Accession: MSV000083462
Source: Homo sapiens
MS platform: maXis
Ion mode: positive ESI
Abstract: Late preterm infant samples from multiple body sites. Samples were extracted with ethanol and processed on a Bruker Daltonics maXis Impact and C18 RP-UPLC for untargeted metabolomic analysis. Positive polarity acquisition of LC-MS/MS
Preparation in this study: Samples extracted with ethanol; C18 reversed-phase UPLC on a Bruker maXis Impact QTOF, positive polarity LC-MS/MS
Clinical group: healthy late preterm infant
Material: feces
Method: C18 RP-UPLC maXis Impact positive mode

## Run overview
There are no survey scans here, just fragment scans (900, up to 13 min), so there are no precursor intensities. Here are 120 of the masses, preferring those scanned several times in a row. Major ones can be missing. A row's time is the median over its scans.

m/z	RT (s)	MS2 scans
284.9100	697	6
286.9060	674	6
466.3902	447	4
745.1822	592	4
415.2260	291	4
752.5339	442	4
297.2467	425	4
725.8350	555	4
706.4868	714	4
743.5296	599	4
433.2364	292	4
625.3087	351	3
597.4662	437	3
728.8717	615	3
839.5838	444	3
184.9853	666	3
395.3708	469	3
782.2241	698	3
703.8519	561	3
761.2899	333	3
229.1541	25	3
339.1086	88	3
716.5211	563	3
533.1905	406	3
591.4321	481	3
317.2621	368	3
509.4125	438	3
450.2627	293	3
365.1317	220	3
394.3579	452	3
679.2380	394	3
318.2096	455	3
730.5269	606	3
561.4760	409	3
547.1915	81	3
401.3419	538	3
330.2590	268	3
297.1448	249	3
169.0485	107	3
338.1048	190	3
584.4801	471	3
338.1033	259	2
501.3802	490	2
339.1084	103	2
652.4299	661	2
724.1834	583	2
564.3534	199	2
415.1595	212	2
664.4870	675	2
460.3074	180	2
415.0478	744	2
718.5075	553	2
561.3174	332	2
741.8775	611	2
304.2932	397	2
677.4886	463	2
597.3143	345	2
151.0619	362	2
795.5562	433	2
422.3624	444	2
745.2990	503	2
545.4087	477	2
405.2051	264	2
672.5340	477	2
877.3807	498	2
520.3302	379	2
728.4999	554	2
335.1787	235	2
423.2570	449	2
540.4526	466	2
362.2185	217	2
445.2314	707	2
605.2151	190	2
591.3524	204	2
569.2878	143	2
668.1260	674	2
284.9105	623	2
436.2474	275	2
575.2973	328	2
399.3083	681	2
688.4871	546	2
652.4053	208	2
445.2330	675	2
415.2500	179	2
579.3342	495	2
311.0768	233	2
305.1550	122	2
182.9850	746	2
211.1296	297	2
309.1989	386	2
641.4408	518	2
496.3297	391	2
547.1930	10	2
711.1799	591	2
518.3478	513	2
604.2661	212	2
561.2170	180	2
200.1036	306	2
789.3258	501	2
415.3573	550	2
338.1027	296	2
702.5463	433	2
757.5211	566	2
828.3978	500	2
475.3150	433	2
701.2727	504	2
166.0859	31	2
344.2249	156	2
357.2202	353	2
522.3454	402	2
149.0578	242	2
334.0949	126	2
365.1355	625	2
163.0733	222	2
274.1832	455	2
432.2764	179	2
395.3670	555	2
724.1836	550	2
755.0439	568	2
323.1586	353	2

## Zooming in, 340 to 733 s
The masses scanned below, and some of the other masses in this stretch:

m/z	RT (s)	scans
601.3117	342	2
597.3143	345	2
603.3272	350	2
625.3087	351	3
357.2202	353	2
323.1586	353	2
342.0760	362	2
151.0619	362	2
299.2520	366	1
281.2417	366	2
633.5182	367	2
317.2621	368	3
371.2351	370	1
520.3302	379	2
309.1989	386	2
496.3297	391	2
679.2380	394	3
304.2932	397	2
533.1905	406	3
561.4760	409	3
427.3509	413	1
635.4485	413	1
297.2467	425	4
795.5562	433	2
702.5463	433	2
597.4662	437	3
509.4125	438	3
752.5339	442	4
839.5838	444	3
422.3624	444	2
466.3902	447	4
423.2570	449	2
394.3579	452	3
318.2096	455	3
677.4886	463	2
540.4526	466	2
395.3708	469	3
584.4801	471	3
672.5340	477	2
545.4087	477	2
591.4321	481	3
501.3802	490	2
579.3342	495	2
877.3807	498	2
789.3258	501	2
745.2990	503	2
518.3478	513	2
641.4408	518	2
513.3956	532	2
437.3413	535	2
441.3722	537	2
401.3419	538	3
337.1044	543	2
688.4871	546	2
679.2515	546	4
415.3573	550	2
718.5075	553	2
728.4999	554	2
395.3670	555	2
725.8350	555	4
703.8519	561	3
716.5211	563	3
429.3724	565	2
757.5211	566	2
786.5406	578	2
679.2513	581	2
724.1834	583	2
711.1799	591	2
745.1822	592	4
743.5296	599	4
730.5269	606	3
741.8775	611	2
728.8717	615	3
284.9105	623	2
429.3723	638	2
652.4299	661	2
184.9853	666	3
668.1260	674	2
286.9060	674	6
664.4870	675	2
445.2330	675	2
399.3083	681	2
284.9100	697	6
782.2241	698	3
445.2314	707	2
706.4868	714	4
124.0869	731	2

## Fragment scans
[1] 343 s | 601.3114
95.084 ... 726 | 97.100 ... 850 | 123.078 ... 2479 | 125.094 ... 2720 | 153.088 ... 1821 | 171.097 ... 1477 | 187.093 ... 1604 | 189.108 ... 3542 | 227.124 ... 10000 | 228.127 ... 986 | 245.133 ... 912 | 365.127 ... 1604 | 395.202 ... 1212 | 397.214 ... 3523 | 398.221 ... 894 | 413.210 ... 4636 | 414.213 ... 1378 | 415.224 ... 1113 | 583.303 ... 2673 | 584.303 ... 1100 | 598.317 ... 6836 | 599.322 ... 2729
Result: Losses from the precursor: H2O to 583.303. Small ions: 97.100 C7H13+.

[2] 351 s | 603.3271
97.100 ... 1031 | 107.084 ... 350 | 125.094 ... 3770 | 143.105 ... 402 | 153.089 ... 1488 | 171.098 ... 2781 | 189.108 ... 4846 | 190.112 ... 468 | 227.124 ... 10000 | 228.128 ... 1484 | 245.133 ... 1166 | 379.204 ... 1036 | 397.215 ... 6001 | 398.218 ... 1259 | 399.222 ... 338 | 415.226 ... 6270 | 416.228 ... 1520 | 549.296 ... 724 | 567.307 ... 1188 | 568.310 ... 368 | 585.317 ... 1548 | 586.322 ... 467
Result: Ion formula probably C30H49O12+. What was isolated is the M+2 isotope of that ion.

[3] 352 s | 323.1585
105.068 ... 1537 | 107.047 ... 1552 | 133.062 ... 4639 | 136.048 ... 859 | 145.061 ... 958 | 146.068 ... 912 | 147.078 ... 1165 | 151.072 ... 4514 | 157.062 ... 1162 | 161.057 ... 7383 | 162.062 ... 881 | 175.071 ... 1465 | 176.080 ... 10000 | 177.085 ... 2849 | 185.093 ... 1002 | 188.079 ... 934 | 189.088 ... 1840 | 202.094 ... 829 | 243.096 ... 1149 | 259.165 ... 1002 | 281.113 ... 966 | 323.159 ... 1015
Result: Ion formula probably C16H23N2O5+. The call may need more than this one scan.
Annotated peaks:
  m/z 105.068 C8H9+
  m/z 107.047 C7H7O+
  m/z 133.062 C9H9O+ (loss of C7H14N2O4)
  m/z 145.061 C5H9N2O3+ (loss of C11H14O2)
  m/z 147.078 C5H11N2O3+ (loss of C11H12O2)
  m/z 151.072 C4H11N2O4+ (loss of C12H12O)
  m/z 157.062 C6H9N2O3+ (loss of C10H14O2)
  m/z 161.057 C5H9N2O4+ (loss of C11H14O)
  m/z 175.071 C6H11N2O4+ (loss of C10H12O)
  m/z 185.093 C8H13N2O3+ (loss of C8H10O2)
  m/z 189.088 C7H13N2O4+ (loss of C9H10O)
  m/z 243.096 C10H15N2O5+ (loss of C6H8)
  m/z 281.113 C13H17N2O5+ (loss of C3H6)
  m/z 323.159 precursor

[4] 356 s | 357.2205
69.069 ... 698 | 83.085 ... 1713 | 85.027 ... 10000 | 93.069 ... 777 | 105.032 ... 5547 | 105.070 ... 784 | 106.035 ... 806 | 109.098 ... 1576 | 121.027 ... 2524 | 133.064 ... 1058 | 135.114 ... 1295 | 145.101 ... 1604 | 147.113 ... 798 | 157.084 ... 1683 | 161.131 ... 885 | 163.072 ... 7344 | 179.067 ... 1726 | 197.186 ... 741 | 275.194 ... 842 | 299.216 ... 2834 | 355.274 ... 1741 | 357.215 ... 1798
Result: Small ions: 83.085 C6H11+, 69.069 C5H9+.

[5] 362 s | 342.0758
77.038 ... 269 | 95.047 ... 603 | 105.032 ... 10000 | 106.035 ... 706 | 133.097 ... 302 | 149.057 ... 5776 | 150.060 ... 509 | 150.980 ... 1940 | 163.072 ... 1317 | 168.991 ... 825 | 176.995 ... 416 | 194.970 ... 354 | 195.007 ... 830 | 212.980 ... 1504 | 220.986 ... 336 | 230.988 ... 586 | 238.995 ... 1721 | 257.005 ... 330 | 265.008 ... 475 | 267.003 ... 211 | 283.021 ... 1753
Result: Reads as calcium adduct ion (CaC17H19N2OCl+).

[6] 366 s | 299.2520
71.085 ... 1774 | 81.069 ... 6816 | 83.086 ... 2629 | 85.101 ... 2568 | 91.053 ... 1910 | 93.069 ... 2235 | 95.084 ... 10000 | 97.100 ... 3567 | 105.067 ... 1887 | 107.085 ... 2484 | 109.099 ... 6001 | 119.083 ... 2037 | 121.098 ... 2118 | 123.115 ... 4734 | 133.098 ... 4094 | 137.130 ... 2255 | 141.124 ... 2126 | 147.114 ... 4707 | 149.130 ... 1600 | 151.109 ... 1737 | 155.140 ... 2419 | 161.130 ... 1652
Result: Small ions: 97.100 C7H13+, 85.101 C6H13+, 83.086 C6H11+, 71.085 C5H11+.

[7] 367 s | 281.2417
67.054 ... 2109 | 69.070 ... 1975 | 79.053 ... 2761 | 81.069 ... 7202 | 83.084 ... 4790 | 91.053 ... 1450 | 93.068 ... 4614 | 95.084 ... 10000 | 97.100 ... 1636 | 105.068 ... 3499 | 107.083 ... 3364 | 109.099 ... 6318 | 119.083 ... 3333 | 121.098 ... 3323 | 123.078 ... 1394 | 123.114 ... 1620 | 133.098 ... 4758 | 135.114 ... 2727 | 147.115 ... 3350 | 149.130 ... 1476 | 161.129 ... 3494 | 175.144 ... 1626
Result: Small ions: 69.070 C5H9+.

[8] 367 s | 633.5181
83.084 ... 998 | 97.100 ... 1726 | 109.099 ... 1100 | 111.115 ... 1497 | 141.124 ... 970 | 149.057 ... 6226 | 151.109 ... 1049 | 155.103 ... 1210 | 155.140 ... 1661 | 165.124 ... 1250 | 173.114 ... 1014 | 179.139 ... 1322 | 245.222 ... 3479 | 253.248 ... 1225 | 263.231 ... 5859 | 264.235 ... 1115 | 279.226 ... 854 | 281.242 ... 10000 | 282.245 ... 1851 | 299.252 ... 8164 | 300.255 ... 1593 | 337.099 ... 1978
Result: Small ions: 111.115 C8H15+, 97.100 C7H13+, 83.084 C6H11+.

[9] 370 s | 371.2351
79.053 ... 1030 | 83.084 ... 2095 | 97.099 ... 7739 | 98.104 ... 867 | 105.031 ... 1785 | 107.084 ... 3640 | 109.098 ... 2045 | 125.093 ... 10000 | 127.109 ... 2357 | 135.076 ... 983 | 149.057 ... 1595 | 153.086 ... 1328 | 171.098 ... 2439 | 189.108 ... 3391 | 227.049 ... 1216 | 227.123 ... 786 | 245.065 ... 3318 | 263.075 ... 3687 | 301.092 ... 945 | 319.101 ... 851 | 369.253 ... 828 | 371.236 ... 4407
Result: Small ions: 97.099 C7H13+, 83.084 C6H11+.

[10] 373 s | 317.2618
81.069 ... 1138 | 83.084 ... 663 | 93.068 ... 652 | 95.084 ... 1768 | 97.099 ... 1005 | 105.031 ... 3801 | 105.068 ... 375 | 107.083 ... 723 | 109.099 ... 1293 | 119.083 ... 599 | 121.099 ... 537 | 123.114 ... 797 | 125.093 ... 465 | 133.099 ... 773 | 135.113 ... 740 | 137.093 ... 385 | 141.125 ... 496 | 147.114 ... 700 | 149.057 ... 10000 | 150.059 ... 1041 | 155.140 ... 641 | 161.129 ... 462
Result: Small ions: 97.099 C7H13+, 83.084 C6H11+.

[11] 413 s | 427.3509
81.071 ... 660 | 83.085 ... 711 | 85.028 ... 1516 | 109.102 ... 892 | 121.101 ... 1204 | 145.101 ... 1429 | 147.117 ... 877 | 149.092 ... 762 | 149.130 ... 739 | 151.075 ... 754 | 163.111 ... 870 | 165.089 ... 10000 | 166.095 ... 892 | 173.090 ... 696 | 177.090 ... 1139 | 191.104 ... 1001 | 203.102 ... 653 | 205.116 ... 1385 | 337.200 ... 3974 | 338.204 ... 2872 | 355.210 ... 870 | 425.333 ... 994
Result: Small ions: 109.102 C8H13+, 83.085 C6H11+, 81.071 C6H9+.

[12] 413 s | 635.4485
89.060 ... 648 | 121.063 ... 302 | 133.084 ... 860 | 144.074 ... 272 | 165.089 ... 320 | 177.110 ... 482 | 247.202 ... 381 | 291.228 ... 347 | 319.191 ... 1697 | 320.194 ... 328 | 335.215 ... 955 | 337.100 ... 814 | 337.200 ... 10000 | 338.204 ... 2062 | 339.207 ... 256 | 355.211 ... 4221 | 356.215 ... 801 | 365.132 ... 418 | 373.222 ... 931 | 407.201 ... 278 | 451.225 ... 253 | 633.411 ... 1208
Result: Tentative formulas, best first: C35H64NaO8+ 0.20. Small ions: 89.060 C4H9O2+.

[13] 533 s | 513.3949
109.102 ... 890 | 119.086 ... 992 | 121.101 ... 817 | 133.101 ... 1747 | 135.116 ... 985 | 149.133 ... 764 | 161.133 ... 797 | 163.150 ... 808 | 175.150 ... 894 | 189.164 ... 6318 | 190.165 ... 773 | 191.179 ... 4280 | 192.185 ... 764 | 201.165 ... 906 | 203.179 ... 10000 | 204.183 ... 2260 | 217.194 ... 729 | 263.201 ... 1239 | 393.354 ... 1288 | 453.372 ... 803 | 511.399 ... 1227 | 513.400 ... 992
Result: Level 3: related to the [M+H]+ ion of Ursolic acid 3-acetate, CC(=O)OC1CCC2(C)C(CCC3(C)C2CC=C2C4C(C)C(C)CCC4(C(=O)O)CCC23C)C1(C)C, with +CH2 (+14.0157 Da). Likely C33H52O4, observed as [M+H]+. Treat the relationship as a lead only.
Annotated peaks:
  m/z 109.102 C8H13+
  m/z 119.086 C9H11+
  m/z 121.101 C9H13+
  m/z 133.101 C10H13+
  m/z 135.116 C10H15+
  m/z 149.133 C11H17+
  m/z 161.133 C12H17+
  m/z 189.164 C14H21+
  m/z 191.179 C14H23+
  m/z 201.165 C15H21+
  m/z 203.179 C15H23+
  m/z 217.194 C16H25+
  m/z 263.201 C17H27O2+
  m/z 393.354 C29H45+ (loss of C4H8O4)
  m/z 453.372 C31H49O2+ (loss of C2H4O2)

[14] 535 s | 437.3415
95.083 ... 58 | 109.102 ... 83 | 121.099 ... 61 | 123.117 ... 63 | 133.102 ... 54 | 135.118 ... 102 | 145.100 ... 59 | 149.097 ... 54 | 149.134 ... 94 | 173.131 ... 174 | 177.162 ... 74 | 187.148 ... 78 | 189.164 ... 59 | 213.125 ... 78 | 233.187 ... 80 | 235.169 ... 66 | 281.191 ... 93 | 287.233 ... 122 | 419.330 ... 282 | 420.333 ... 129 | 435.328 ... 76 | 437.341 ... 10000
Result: Composition C30H45O2+; not identified further.
Annotated peaks:
  m/z 95.083 C7H11+
  m/z 109.102 C8H13+
  m/z 121.099 C9H13+
  m/z 123.117 C9H15+
  m/z 133.102 C10H13+
  m/z 135.118 C10H15+
  m/z 145.100 C11H13+
  m/z 149.097 C10H13O+
  m/z 149.134 C11H17+
  m/z 173.131 C13H17+
  m/z 177.162 C13H21+
  m/z 187.148 C14H19+
  m/z 189.164 C14H21+
  m/z 213.125 C15H17O+
  m/z 233.187 C16H25O+
  m/z 235.169 C15H23O2+
  m/z 281.191 C20H25O+ (loss of C10H20O)
  m/z 419.330 C30H43O+ (loss of H2O)
  m/z 437.341 precursor
Chance of each structure for C30H44O2 [M+H]+:
  4% CC1CCC2(C)CCC3(C)C(=CC(=O)C4C5(C)C=CC(=O)C(C)(C)C5CCC43C)C2C1C (in silico)
  4% CC1(C)CCC2(C)CCC3(C)C(C(=O)C=C4C5(C)C=CC(=O)C(C)(C)C5CCC43C)C2C1
  3% CC1(C)CCC2(C)CCC3(C)C(=CC(=O)C4C5(C)C=CC(=O)C(C)(C)C5CCC43C)C2C1 (in silico)
  89% something else

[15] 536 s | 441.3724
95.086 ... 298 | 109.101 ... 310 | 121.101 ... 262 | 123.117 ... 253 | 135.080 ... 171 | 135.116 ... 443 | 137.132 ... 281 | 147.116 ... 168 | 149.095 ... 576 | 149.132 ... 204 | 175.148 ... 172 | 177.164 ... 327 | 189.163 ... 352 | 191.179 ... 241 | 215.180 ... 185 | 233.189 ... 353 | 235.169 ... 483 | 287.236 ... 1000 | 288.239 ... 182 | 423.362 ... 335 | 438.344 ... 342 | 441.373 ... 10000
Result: Level 3: C30H48O2 | [M+H]+ | 11-oxo-alpha-amyrin or isomer | CC1CCC2(C)CCC3(C)C(=CC(=O)C4C5(C)CCC(O)C(C)(C)C5CCC43C)C2C1C.
Annotated peaks:
  m/z 95.086 C7H11+
  m/z 109.101 C8H13+
  m/z 121.101 C9H13+
  m/z 123.117 C9H15+
  m/z 135.080 C9H11O+
  m/z 135.116 C10H15+
  m/z 137.132 C10H17+
  m/z 147.116 C11H15+
  m/z 149.095 C10H13O+
  m/z 149.132 C11H17+
  m/z 175.148 C13H19+
  m/z 177.164 C13H21+
  m/z 189.163 C14H21+
  m/z 191.179 C14H23+
  m/z 215.180 C16H23+
  m/z 233.189 C16H25O+
  m/z 235.169 C15H23O2+
  m/z 287.236 C20H31O+ (loss of C10H18O)
  m/z 423.362 C30H47O+ (loss of H2O)
  m/z 441.373 precursor

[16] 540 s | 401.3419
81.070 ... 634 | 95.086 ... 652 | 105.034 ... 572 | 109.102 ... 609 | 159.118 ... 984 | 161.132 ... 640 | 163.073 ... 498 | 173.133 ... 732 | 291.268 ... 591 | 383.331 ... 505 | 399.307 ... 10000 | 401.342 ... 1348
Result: Composition C27H45O2+; not identified further. A better scan would help confirm this. Some main peaks are unassigned, so the spectrum may be mixed.

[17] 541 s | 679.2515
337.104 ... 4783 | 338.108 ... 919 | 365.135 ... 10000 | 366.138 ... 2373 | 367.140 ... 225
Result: Tentative formulas, best first: C40H39O10+ 0.20.

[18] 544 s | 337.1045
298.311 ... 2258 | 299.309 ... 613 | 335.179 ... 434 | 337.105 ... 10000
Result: Ion formula probably C18H18NaO5+. A better scan would help confirm this.

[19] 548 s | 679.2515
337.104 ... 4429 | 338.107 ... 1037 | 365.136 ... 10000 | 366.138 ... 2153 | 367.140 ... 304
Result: Tentative formulas, best first: C40H39O10+ 0.15.

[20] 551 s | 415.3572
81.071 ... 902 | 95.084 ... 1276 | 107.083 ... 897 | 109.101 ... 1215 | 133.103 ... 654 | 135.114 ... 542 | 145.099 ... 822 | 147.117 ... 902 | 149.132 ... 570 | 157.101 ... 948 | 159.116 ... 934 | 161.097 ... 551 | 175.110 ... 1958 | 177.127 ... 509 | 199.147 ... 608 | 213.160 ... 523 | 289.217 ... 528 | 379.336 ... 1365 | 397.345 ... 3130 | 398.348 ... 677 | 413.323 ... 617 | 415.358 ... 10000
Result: Likely formula C28H46O2 ([M+H]+, ion C28H47O2+). Likely class: Steroids and steroid derivatives. A better scan would help confirm this.
Annotated peaks:
  m/z 81.071 C6H9+
  m/z 95.084 C7H11+
  m/z 109.101 C8H13+
  m/z 147.117 C11H15+
  m/z 149.132 C11H17+
  m/z 157.101 C12H13+
  m/z 159.116 C12H15+
  m/z 161.097 C11H13O+
  m/z 175.110 C12H15O+
  m/z 177.127 C12H17O+
  m/z 199.147 C15H19+
  m/z 289.217 C19H29O2+ (loss of C9H18)
  m/z 379.336 C28H43+ (loss of 2 H2O)
  m/z 397.345 C28H45O+ (loss of H2O)
  m/z 415.358 precursor
Chance of each structure for C28H46O2 [M+H]+:
  16% 7-Ketocampesterol, CC(C)C(C)CCC(C)C1CCC2C3C(=O)C=C4CC(O)CCC4(C)C3CCC12C
  9% CCC(CCCC1CCC2C3C(=O)C=C4CC(O)CCC4(C)C3CCC12C)C(C)C
  6% CC(CCCC(C)(C)C)C1CCC2C3C(=O)C=C4CC(O)CCC4(C)C3CCC12C
  69% something else

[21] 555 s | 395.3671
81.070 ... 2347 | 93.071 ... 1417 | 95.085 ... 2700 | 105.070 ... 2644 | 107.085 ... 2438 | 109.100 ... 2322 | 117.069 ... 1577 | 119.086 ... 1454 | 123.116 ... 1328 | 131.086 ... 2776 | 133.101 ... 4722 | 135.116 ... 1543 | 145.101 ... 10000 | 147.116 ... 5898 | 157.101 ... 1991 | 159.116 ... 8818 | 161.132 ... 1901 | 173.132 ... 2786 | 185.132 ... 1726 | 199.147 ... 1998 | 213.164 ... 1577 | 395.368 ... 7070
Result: Ion formula probably C29H47+.
Annotated peaks:
  m/z 81.070 C6H9+
  m/z 93.071 C7H9+
  m/z 95.085 C7H11+
  m/z 105.070 C8H9+
  m/z 107.085 C8H11+
  m/z 109.100 C8H13+
  m/z 117.069 C9H9+
  m/z 119.086 C9H11+
  m/z 123.116 C9H15+
  m/z 131.086 C10H11+
  m/z 133.101 C10H13+
  m/z 135.116 C10H15+
  m/z 145.101 C11H13+
  m/z 147.116 C11H15+
  m/z 157.101 C12H13+
  m/z 159.116 C12H15+
  m/z 161.132 C12H17+
  m/z 173.132 C13H17+
  m/z 185.132 C14H17+
  m/z 199.147 C15H19+ (loss of C14H28)
  m/z 213.164 C16H21+ (loss of C13H26)
  m/z 395.368 precursor
Chance of each structure:
  19% Ikshusterol, CCC(CCC(C)C1CCC2C3C(O)C=C4CC(O)CCC4(C)C3CCC12C)C(C)C as [M+H-2H2O]+
  4% Stigmast-4-ene-3,6-diol, CCC(CCC(C)C1CCC2C3CC(O)C4=CC(O)CCC4(C)C3CCC12C)C(C)C as [M+H-2H2O]+
  4% CCC(CCC(C)C1CCC2C3C=CC4=CC=CCC4(C)C3CCC12C)C(C)C as [M+H]+
  73% something else

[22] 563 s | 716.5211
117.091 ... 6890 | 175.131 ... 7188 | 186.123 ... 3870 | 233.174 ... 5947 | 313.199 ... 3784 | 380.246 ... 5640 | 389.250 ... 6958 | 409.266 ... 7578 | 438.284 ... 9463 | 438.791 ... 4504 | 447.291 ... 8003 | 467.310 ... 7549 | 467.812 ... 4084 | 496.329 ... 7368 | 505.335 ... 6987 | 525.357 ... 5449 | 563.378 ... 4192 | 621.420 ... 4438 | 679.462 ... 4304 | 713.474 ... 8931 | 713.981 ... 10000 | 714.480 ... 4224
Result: Ion formula probably C39H75NO8P+. A better scan would help confirm this.

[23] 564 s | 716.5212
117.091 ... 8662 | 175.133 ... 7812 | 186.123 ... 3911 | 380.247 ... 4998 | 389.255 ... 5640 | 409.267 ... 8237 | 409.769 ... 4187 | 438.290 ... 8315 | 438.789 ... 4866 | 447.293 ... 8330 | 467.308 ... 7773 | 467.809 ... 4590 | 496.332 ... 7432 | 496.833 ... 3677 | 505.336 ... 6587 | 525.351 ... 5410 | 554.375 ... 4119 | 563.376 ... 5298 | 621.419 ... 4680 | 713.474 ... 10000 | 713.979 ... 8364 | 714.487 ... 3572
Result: Ion formula probably C39H75NO8P+. A better scan would help confirm this.
Annotated peaks:
  m/z 117.091 C6H13O2+
  m/z 175.133 C9H19O3+
  m/z 409.267 C20H42O6P+
  m/z 467.308 C23H48O7P+
  m/z 525.351 C26H54O8P+ (loss of C13H21N)
  m/z 554.375 C27H57NO8P+ (loss of C12H18)
  m/z 621.419 C36H62O6P+

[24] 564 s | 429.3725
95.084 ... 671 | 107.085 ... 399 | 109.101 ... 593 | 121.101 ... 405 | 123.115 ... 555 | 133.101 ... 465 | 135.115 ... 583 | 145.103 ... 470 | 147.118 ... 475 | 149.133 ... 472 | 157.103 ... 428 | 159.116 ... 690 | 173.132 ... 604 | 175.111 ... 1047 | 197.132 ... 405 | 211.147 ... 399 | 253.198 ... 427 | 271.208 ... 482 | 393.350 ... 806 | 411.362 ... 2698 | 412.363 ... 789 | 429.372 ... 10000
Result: Likely formula C29H48O2 ([M+H]+, ion C29H49O2+).
Annotated peaks:
  m/z 95.084 C7H11+
  m/z 107.085 C8H11+
  m/z 109.101 C8H13+
  m/z 121.101 C9H13+
  m/z 123.115 C9H15+
  m/z 133.101 C10H13+
  m/z 135.115 C10H15+
  m/z 147.118 C11H15+
  m/z 149.133 C11H17+
  m/z 159.116 C12H15+
  m/z 173.132 C13H17+
  m/z 175.111 C12H15O+
  m/z 197.132 C15H17+
  m/z 211.147 C16H19+
  m/z 393.350 C29H45+ (loss of 2 H2O)
  m/z 411.362 C29H47O+ (loss of H2O)
  m/z 429.372 precursor
Chance of each structure for C29H48O2 [M+H]+:
  12% CCC(CCC(C)C1CCC2C3C(=O)C=C4CC(O)CCC4(C)C3CCC12C)C(C)C
  8% CCC(CCC(C)C1CCC2C3C(C=O)=C4CC(O)CCC4(C)C3CCC12C)C(C)C
  4% Stigmastane-3,6-dione, CCC(CCC(C)C1CCC2C3CC(=O)C4CC(=O)CCC4(C)C3CCC12C)C(C)C
  76% something else

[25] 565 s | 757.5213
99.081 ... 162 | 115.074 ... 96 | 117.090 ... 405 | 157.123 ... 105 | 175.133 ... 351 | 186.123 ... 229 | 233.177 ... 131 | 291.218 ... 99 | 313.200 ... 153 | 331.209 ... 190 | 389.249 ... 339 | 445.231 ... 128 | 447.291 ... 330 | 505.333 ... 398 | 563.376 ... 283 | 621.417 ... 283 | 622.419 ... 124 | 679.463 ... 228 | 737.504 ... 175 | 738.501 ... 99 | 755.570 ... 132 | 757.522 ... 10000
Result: Ion formula probably C42H75N2NaO6P+. Another ion of the same compound would help confirm this.
Annotated peaks:
  m/z 99.081 C6H11O+
  m/z 115.074 C6H11O2+
  m/z 117.090 C6H13O2+
  m/z 157.123 C9H17O2+
  m/z 175.133 C9H19O3+
  m/z 186.123 C11H17NNa+
  m/z 757.522 precursor

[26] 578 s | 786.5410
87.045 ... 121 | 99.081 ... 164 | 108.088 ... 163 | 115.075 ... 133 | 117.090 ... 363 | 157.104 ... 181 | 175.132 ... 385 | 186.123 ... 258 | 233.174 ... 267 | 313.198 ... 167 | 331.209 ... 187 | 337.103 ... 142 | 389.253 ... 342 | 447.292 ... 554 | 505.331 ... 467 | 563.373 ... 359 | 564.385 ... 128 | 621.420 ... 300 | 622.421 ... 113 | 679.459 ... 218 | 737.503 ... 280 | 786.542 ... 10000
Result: Ion formula probably C44H78NNaO7P+. Another ion of the same compound would help confirm this.
Annotated peaks:
  m/z 87.045 C4H7O2+
  m/z 99.081 C6H11O+
  m/z 115.075 C6H11O2+
  m/z 117.090 C6H13O2+
  m/z 175.132 C9H19O3+
  m/z 186.123 C11H17NNa+
  m/z 233.174 C12H25O4+
  m/z 786.542 precursor

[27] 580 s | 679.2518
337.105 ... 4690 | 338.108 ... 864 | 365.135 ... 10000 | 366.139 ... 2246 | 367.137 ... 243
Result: Tentative formulas, best first: C40H39O10+ 0.17.

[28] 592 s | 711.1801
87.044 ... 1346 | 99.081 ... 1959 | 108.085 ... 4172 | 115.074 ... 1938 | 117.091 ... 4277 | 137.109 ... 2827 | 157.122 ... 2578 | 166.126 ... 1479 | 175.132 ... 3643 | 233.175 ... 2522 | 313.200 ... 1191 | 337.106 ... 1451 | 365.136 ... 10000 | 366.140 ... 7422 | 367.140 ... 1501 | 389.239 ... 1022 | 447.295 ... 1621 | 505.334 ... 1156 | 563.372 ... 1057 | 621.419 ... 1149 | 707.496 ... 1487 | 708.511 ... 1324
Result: Small ions: 137.109 C8H13N2+, 87.044 C4H7O2+.

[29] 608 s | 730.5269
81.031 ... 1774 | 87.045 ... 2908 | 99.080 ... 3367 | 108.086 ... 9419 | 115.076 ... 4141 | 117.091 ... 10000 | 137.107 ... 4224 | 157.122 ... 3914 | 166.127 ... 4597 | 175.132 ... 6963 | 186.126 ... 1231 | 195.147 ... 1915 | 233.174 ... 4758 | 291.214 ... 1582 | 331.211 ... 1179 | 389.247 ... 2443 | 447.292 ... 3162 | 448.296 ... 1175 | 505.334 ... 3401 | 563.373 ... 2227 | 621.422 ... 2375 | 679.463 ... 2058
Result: Small ions: 87.045 C4H7O2+.

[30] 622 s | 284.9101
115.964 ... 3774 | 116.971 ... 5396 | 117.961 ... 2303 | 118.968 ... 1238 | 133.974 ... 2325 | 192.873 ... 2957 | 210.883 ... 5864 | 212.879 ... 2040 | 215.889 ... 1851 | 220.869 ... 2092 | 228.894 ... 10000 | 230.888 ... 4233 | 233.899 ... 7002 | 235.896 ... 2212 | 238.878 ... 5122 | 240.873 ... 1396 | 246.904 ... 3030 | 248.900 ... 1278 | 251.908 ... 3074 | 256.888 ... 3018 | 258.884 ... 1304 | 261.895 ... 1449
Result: Likely inorganic or metal-containing ion.

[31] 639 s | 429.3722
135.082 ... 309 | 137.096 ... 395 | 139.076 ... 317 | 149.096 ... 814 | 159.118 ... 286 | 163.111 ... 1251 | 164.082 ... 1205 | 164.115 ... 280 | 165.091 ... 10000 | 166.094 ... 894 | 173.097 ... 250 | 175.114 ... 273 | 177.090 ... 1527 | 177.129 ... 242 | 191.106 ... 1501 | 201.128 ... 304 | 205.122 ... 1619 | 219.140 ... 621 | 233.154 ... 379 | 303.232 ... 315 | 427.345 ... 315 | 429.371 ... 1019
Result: Composition C29H49O2+; not identified further. Likely class: Prenol lipids.
Annotated peaks:
  m/z 149.096 C10H13O+
  m/z 163.111 C11H15O+
  m/z 165.091 C10H13O2+
  m/z 177.090 C11H13O2+
  m/z 191.106 C12H15O2+
  m/z 205.122 C13H17O2+
  m/z 219.140 C14H19O2+
  m/z 429.371 precursor
Chance of each structure:
  12% Cc1c(C)c2c(c(C)c1O)C=CC(C)(CCCC(C)CCCC(C)CCCC(C)C)O2 as [M+H]+
  9% Tocopherylquinone, CC1=C(C)C(=O)C(CCC(C)(O)CCCC(C)CCCC(C)CCCC(C)C)=C(C)C1=O as [M+H-H2O]+
  4% Cc1c(C)c2c(c(C)c1O)CCC(C)(CCCC(C)CCCC(C)CCCC(C)(C)O)O2 as [M+H-H2O]+
  3% 13-hydroxy-alpha-tocopherol, Cc1c(C)c2c(c(C)c1O)CCC(C)(CCCC(C)CCCC(C)CCCC(C)CO)O2 as [M+H-H2O]+
  72% something else

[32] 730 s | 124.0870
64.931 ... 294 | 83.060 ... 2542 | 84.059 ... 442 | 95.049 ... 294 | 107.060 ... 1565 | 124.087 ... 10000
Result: Composition C6H10N3+; not identified further. Likely class: Diazines.
Annotated peaks:
  m/z 83.060 C4H7N2+ (loss of C2H3N)
  m/z 107.060 C6H7N2+ (loss of NH3)
  m/z 124.087 precursor

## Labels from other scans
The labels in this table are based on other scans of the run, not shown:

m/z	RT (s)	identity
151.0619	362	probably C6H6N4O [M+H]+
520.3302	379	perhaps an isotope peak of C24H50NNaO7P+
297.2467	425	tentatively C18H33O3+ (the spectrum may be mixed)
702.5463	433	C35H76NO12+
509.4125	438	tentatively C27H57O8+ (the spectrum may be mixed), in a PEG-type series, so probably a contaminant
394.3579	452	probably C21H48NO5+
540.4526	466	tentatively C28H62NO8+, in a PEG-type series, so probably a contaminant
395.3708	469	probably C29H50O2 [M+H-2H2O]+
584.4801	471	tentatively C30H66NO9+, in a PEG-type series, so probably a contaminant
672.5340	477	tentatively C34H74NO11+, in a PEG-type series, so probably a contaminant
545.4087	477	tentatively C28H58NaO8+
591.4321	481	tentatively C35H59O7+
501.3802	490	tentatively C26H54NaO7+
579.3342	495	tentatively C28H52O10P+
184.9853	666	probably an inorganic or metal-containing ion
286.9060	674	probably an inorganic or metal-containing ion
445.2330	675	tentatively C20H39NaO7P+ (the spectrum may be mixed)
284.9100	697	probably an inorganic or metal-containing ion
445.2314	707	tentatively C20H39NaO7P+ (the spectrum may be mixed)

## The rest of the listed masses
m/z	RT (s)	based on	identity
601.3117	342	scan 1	unknown
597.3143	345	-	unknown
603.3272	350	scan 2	perhaps an isotope peak of C30H49O12+
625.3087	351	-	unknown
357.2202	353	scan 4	unknown
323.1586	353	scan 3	tentatively C16H23N2O5+
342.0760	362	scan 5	probably a calcium adduct ion
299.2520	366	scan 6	unknown
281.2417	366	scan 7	unknown
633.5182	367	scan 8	unknown
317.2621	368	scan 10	unknown
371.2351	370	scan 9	unknown
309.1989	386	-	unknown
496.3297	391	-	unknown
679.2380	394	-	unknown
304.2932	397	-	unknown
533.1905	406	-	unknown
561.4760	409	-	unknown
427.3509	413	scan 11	unknown
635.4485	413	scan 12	unknown
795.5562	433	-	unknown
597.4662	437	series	probably an ethoxylated polymer, one of a series with steps of C2H4O
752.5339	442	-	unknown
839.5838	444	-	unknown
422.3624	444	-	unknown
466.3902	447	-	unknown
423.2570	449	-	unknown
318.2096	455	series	probably an ethoxylated polymer, one of a series with steps of C2H4O
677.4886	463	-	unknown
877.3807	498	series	probably an ethoxylated polymer, one of a series with steps of C2H4O
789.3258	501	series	probably an ethoxylated polymer, one of a series with steps of C2H4O
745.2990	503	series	probably an ethoxylated polymer, one of a series with steps of C2H4O
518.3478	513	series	probably an ethoxylated polymer, one of a series with steps of C2H4O
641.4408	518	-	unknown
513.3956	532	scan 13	probably C33H52O4 [M+H]+
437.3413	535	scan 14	C30H45O2+
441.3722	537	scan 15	tentatively 11-oxo-alpha-amyrin or an isomer, C30H48O2 [M+H]+
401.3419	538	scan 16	probably C27H45O2+ (the spectrum may be mixed)
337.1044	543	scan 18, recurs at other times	tentatively C18H18NaO5+ (perhaps background, or a peak's tail)
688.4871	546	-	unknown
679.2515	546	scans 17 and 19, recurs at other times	unknown (perhaps background, or a peak's tail)
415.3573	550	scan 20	probably C28H46O2 [M+H]+
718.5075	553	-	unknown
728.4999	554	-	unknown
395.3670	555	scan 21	tentatively C29H47+
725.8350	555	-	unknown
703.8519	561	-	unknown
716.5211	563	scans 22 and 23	tentatively C39H75NO8P+
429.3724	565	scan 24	probably C29H48O2 [M+H]+
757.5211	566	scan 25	tentatively C42H75N2NaO6P+
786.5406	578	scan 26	tentatively C44H78NNaO7P+
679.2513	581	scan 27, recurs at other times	unknown (perhaps background, or a peak's tail)
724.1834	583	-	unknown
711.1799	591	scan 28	unknown
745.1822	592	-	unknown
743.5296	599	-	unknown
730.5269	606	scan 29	unknown
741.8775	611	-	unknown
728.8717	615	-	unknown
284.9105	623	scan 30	probably an inorganic or metal-containing ion
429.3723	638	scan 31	C29H49O2+
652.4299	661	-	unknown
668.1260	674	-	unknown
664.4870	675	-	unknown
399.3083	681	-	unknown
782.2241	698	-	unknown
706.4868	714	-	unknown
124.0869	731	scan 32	C6H10N3+